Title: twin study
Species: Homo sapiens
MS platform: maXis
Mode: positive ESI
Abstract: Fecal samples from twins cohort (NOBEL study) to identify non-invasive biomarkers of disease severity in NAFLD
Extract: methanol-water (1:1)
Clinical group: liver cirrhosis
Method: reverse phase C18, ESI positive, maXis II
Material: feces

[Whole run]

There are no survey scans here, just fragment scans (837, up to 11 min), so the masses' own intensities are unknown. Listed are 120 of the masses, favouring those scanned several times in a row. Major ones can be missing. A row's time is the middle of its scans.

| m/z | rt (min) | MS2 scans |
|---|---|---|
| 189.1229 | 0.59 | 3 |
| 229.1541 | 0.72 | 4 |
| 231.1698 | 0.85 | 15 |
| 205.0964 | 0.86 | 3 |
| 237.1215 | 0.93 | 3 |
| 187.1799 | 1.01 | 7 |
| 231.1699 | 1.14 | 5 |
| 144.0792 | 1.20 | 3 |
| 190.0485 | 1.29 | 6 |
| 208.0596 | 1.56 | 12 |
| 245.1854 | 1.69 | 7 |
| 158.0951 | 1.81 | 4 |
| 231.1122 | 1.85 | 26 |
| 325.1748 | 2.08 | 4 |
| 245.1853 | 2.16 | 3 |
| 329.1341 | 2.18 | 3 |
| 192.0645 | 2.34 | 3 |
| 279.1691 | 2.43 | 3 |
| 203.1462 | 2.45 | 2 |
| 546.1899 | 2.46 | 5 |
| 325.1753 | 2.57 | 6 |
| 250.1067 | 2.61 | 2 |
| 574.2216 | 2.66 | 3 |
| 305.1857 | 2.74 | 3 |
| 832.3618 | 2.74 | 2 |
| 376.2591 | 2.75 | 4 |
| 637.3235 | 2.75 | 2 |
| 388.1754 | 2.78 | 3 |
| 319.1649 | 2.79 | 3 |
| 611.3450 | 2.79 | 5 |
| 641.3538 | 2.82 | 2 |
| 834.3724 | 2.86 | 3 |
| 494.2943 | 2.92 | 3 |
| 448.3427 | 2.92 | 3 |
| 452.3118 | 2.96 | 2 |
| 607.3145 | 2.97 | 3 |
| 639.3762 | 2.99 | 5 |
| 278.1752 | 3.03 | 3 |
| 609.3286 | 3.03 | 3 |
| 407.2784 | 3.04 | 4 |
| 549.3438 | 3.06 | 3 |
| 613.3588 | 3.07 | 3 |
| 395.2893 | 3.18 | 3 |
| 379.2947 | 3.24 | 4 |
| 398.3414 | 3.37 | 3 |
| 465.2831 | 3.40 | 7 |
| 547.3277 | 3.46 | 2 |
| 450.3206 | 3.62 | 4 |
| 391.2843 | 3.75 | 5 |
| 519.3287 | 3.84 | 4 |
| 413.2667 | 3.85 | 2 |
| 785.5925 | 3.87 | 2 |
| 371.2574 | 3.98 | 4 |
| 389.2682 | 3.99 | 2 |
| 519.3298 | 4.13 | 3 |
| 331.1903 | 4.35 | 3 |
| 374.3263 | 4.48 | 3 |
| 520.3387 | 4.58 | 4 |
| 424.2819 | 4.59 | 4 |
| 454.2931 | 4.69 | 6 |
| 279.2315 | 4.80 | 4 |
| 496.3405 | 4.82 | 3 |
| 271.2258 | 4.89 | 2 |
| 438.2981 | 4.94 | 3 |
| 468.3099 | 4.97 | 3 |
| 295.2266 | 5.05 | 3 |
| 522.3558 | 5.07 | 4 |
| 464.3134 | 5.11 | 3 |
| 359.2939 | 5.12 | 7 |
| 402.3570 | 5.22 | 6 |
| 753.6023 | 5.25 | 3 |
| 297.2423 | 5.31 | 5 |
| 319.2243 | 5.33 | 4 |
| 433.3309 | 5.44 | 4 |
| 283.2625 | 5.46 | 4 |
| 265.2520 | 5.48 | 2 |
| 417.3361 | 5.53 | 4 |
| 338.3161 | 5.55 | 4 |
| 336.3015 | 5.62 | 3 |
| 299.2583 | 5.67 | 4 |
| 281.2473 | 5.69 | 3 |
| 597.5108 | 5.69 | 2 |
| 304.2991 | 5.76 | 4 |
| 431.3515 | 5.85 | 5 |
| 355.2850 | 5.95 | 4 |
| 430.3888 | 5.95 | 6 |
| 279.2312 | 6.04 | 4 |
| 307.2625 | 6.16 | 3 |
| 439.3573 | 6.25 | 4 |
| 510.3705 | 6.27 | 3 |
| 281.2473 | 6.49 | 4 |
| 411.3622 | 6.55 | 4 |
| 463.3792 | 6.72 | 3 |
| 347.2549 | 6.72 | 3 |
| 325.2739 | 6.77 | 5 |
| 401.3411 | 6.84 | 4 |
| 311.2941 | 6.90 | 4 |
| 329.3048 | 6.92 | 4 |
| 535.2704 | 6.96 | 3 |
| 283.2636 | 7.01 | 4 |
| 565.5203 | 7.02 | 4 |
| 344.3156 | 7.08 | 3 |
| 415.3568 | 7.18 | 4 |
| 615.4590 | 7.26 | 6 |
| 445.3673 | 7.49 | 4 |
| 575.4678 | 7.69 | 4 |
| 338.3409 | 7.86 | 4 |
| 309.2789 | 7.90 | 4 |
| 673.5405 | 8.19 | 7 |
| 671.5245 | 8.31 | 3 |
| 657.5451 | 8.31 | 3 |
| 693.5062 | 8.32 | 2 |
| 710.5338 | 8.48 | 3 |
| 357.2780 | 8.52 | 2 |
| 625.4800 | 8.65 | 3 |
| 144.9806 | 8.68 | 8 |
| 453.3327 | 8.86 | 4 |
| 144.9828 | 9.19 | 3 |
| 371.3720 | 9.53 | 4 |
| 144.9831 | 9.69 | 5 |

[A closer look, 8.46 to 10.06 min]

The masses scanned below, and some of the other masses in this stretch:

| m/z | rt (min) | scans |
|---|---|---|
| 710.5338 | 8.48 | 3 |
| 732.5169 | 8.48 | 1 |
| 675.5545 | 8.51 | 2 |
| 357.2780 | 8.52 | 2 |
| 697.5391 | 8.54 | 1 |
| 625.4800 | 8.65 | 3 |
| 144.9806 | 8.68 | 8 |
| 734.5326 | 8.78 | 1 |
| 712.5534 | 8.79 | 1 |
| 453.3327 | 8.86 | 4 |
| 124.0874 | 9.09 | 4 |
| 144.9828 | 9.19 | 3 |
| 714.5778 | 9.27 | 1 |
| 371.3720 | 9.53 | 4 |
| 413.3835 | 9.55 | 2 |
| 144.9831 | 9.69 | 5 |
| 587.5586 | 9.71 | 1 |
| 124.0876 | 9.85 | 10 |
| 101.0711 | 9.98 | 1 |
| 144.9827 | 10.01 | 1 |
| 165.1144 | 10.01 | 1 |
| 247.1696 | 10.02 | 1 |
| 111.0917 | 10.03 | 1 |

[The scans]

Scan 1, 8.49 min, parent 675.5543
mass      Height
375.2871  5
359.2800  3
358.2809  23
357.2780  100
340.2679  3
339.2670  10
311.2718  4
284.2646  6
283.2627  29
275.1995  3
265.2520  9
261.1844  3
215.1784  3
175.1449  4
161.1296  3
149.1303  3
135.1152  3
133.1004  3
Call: C42H75O6+; most likely C42H74O6 as [M+H]+. No structure assigned. Confidence 0.89. Likely class: Steroids and steroid derivatives.
Fragment ions:
265.2520 C18H33O+
283.2627 C18H35O2+
311.2718 C23H35+
339.2670 C24H35O+
357.2780 C24H37O2+
375.2871 C24H39O3+
Structure candidates for C42H74O6 [M+H]+, most likely first:
CCCCCCC(O)CCCCCCCCCCC(=O)OC1CCC2(C)C(CCC3C2CC(O)C2(C)C(C(C)CCC(=O)O)CCC32)C1 (in silico), p=0.08
CCCCCCC(O)CCCCCCCCCCC(=O)OC1CCC2(C)C(C1)CC(O)C1C2CCC2(C)C(C(C)CCC(=O)O)CCC12 (in silico), p=0.06
none of these, p=0.86

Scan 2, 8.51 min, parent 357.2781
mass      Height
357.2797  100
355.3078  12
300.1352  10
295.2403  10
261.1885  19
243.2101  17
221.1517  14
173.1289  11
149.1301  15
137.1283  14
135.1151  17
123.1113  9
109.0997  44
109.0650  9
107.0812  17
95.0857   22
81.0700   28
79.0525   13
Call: Ion formula C24H37O2+; adduct and structure open. Possibly formed in the source.

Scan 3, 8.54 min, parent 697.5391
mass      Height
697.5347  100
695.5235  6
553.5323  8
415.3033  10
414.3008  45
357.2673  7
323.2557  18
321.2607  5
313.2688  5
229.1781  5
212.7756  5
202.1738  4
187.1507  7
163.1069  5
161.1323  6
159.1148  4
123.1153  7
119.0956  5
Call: Elutes with scan 1, and the two masses fit one molecule, C42H74O6, as [M+H]+ there and [M+Na]+ here. Going by this scan only: Ion formula probably C44H73O6+. Another ion of the same compound would help confirm this.

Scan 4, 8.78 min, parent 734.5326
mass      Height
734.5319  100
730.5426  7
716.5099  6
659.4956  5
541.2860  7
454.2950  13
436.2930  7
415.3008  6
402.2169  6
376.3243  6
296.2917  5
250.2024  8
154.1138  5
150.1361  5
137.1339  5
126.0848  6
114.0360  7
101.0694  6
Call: Ion formula C44H73NNaO6+; adduct and structure open. Another ion of the same compound would help confirm this.

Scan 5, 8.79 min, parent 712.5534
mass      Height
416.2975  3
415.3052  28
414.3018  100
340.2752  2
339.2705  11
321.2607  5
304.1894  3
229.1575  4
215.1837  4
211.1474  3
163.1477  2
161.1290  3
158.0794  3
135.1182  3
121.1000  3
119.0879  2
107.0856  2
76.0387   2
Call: Ion formula C44H74NO6+; adduct and structure open.

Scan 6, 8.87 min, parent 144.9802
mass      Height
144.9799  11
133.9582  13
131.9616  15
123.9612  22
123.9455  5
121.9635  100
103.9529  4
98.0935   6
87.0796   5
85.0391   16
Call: Likely inorganic or metal-containing ion. Confidence 0.80.

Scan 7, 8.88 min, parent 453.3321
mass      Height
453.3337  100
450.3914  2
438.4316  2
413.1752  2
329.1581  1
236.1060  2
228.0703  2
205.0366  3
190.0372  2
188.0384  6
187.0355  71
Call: Ion formula probably C28H46NaO3+. Another ion of the same compound would help confirm this. Confidence 0.79.
Fragment ions:
187.0355 C9H8NaO3+
453.3337 precursor

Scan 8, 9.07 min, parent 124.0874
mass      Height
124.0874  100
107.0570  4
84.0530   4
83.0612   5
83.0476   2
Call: Ion formula C6H10N3+; adduct and structure open. A better scan would help confirm this.

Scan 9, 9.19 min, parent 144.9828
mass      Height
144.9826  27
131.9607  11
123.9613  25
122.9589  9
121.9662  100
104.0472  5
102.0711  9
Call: Likely inorganic or metal-containing ion. Confidence 0.80.

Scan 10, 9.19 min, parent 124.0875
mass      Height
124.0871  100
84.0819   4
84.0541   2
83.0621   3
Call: Ion formula probably C6H10N3+. A better scan would help confirm this.

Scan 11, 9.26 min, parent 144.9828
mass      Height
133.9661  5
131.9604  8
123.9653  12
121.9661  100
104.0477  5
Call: Ion formula probably C5H2N2NaS+. A better scan would help confirm this. Some main peaks are unassigned, so the spectrum may be mixed.

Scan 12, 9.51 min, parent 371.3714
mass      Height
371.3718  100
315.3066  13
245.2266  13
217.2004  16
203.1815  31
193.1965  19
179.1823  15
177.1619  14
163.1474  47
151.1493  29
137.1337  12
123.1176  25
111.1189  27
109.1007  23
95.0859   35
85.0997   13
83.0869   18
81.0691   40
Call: Losses from the precursor: C4H8 to 315.3066. Small ions: 163.1474 C12H19+, 109.1007 C8H13+, 95.0859 C7H11+, 81.0691 C6H9+.

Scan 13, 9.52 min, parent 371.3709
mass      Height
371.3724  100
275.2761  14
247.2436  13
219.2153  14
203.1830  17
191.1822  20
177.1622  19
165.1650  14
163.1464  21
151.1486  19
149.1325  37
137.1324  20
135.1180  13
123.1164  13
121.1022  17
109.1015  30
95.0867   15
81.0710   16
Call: Small ions: 151.1486 C11H19+, 149.1325 C11H17+, 137.1324 C10H17+, 123.1164 C9H15+, 109.1015 C8H13+.

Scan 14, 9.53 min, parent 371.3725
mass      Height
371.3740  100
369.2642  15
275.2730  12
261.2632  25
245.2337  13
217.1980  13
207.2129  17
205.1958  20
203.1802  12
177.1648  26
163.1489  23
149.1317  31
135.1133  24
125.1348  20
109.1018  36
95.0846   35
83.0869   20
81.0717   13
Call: Small ions: 149.1317 C11H17+, 109.1018 C8H13+, 95.0846 C7H11+.

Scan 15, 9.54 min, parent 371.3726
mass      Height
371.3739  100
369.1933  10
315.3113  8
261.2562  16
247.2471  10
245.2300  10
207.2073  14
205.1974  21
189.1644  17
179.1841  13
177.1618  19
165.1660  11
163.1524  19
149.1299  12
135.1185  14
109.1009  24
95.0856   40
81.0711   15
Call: Small ions: 109.1009 C8H13+, 95.0856 C7H11+.

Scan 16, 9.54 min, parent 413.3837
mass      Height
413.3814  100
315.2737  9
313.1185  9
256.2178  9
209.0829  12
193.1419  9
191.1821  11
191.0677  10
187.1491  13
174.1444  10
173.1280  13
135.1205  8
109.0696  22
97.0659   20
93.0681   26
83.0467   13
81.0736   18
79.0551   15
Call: No confident match or formula.

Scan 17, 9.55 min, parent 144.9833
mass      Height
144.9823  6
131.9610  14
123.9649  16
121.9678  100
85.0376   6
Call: Ion formula probably C5H2N2NaS+. A better scan would help confirm this. Some main peaks are unassigned, so the spectrum may be mixed.

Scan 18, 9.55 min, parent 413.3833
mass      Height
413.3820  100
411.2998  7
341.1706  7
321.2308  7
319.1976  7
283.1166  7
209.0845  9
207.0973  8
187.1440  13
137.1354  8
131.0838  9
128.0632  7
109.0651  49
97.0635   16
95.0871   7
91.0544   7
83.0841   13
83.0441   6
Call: Small ions: 109.0651 C7H9O+, 91.0544 C7H7+.

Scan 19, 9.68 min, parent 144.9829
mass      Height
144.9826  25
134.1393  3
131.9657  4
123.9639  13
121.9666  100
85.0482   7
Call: Ion formula probably C5H2N2NaS+. A better scan would help confirm this. Some main peaks are unassigned, so the spectrum may be mixed.

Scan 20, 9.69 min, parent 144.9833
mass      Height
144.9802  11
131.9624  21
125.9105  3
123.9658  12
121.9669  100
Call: Ion formula probably C5H2N2NaS+. A better scan would help confirm this. Some main peaks are unassigned, so the spectrum may be mixed.

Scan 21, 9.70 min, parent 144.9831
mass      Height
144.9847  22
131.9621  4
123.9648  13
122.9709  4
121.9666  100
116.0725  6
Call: Ion formula probably C5H2N2NaS+. A better scan would help confirm this. Some main peaks are unassigned, so the spectrum may be mixed.

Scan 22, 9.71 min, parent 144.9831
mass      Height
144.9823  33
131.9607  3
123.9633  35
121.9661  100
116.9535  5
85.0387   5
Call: Ion formula probably C5H2N2NaS+. Some main peaks are unassigned, so the spectrum may be mixed.

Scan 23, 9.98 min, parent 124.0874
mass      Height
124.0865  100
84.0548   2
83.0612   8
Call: Ion formula probably C6H10N3+. A better scan would help confirm this.

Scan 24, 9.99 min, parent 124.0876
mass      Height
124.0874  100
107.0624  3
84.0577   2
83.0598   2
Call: Ion formula probably C6H10N3+. A better scan would help confirm this.

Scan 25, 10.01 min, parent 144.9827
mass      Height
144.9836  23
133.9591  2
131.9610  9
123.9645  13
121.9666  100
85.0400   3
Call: Likely inorganic or metal-containing ion. Confidence 0.80.

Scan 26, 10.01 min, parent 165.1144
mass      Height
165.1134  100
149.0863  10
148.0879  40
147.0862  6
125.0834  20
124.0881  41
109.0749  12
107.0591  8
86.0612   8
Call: Ion formula probably C8H13N4+. A better scan would help confirm this.

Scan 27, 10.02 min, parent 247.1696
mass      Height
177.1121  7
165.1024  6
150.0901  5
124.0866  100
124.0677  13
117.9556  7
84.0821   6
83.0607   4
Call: Ion formula probably C16H23O2+. A better scan would help confirm this. Some main peaks are unassigned, so the spectrum may be mixed.

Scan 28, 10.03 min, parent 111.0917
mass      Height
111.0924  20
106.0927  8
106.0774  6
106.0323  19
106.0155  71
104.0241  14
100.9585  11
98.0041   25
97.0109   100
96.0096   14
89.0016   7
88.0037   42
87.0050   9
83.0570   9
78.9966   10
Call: Ion formula probably C6H11N2+. A better scan would help confirm this. Some main peaks are unassigned, so the spectrum may be mixed.

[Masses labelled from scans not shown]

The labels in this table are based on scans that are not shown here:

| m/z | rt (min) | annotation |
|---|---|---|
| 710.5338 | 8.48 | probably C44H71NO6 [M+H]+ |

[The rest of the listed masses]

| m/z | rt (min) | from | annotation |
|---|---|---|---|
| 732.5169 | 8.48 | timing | probably [M+Na]+ of the molecule that gives 710.5338 (C44H71NO6) |
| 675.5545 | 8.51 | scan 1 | probably C42H74O6 [M+H]+ |
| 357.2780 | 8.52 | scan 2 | probably C24H37O2+ |
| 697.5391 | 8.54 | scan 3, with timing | tentatively C44H73O6+, though it may just be [M+Na]+ of the molecule that gives 675.5545 (C42H74O6) |
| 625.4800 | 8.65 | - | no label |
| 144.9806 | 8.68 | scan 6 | probably an inorganic or metal-containing ion |
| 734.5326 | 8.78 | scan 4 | probably C44H73NNaO6+ |
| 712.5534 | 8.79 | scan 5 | probably C44H74NO6+ |
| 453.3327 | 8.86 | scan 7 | tentatively C28H46NaO3+ |
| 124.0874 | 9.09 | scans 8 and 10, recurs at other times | probably C6H10N3+ (perhaps background, or a peak's tail) |
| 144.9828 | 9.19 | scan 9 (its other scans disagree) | probably an inorganic or metal-containing ion |
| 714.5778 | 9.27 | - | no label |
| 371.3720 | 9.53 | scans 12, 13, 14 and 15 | no label |
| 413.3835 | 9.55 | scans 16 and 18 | no label |
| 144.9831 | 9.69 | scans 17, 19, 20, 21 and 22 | tentatively C5H2N2NaS+ (the spectrum may be mixed) |
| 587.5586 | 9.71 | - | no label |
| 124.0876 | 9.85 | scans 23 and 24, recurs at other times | tentatively C6H10N3+ (perhaps background, or a peak's tail) |
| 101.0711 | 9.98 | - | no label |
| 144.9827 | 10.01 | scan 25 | probably an inorganic or metal-containing ion |
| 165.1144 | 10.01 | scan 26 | tentatively C8H13N4+ |
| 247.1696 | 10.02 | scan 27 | tentatively C16H23O2+ (the spectrum may be mixed) |
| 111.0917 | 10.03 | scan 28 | tentatively C6H11N2+ (the spectrum may be mixed) |

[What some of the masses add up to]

- At 8.48 min, 2 masses probably come from one molecule, C44H71NO6: 710.5338 [M+H]+ and 732.5169 [M+Na]+.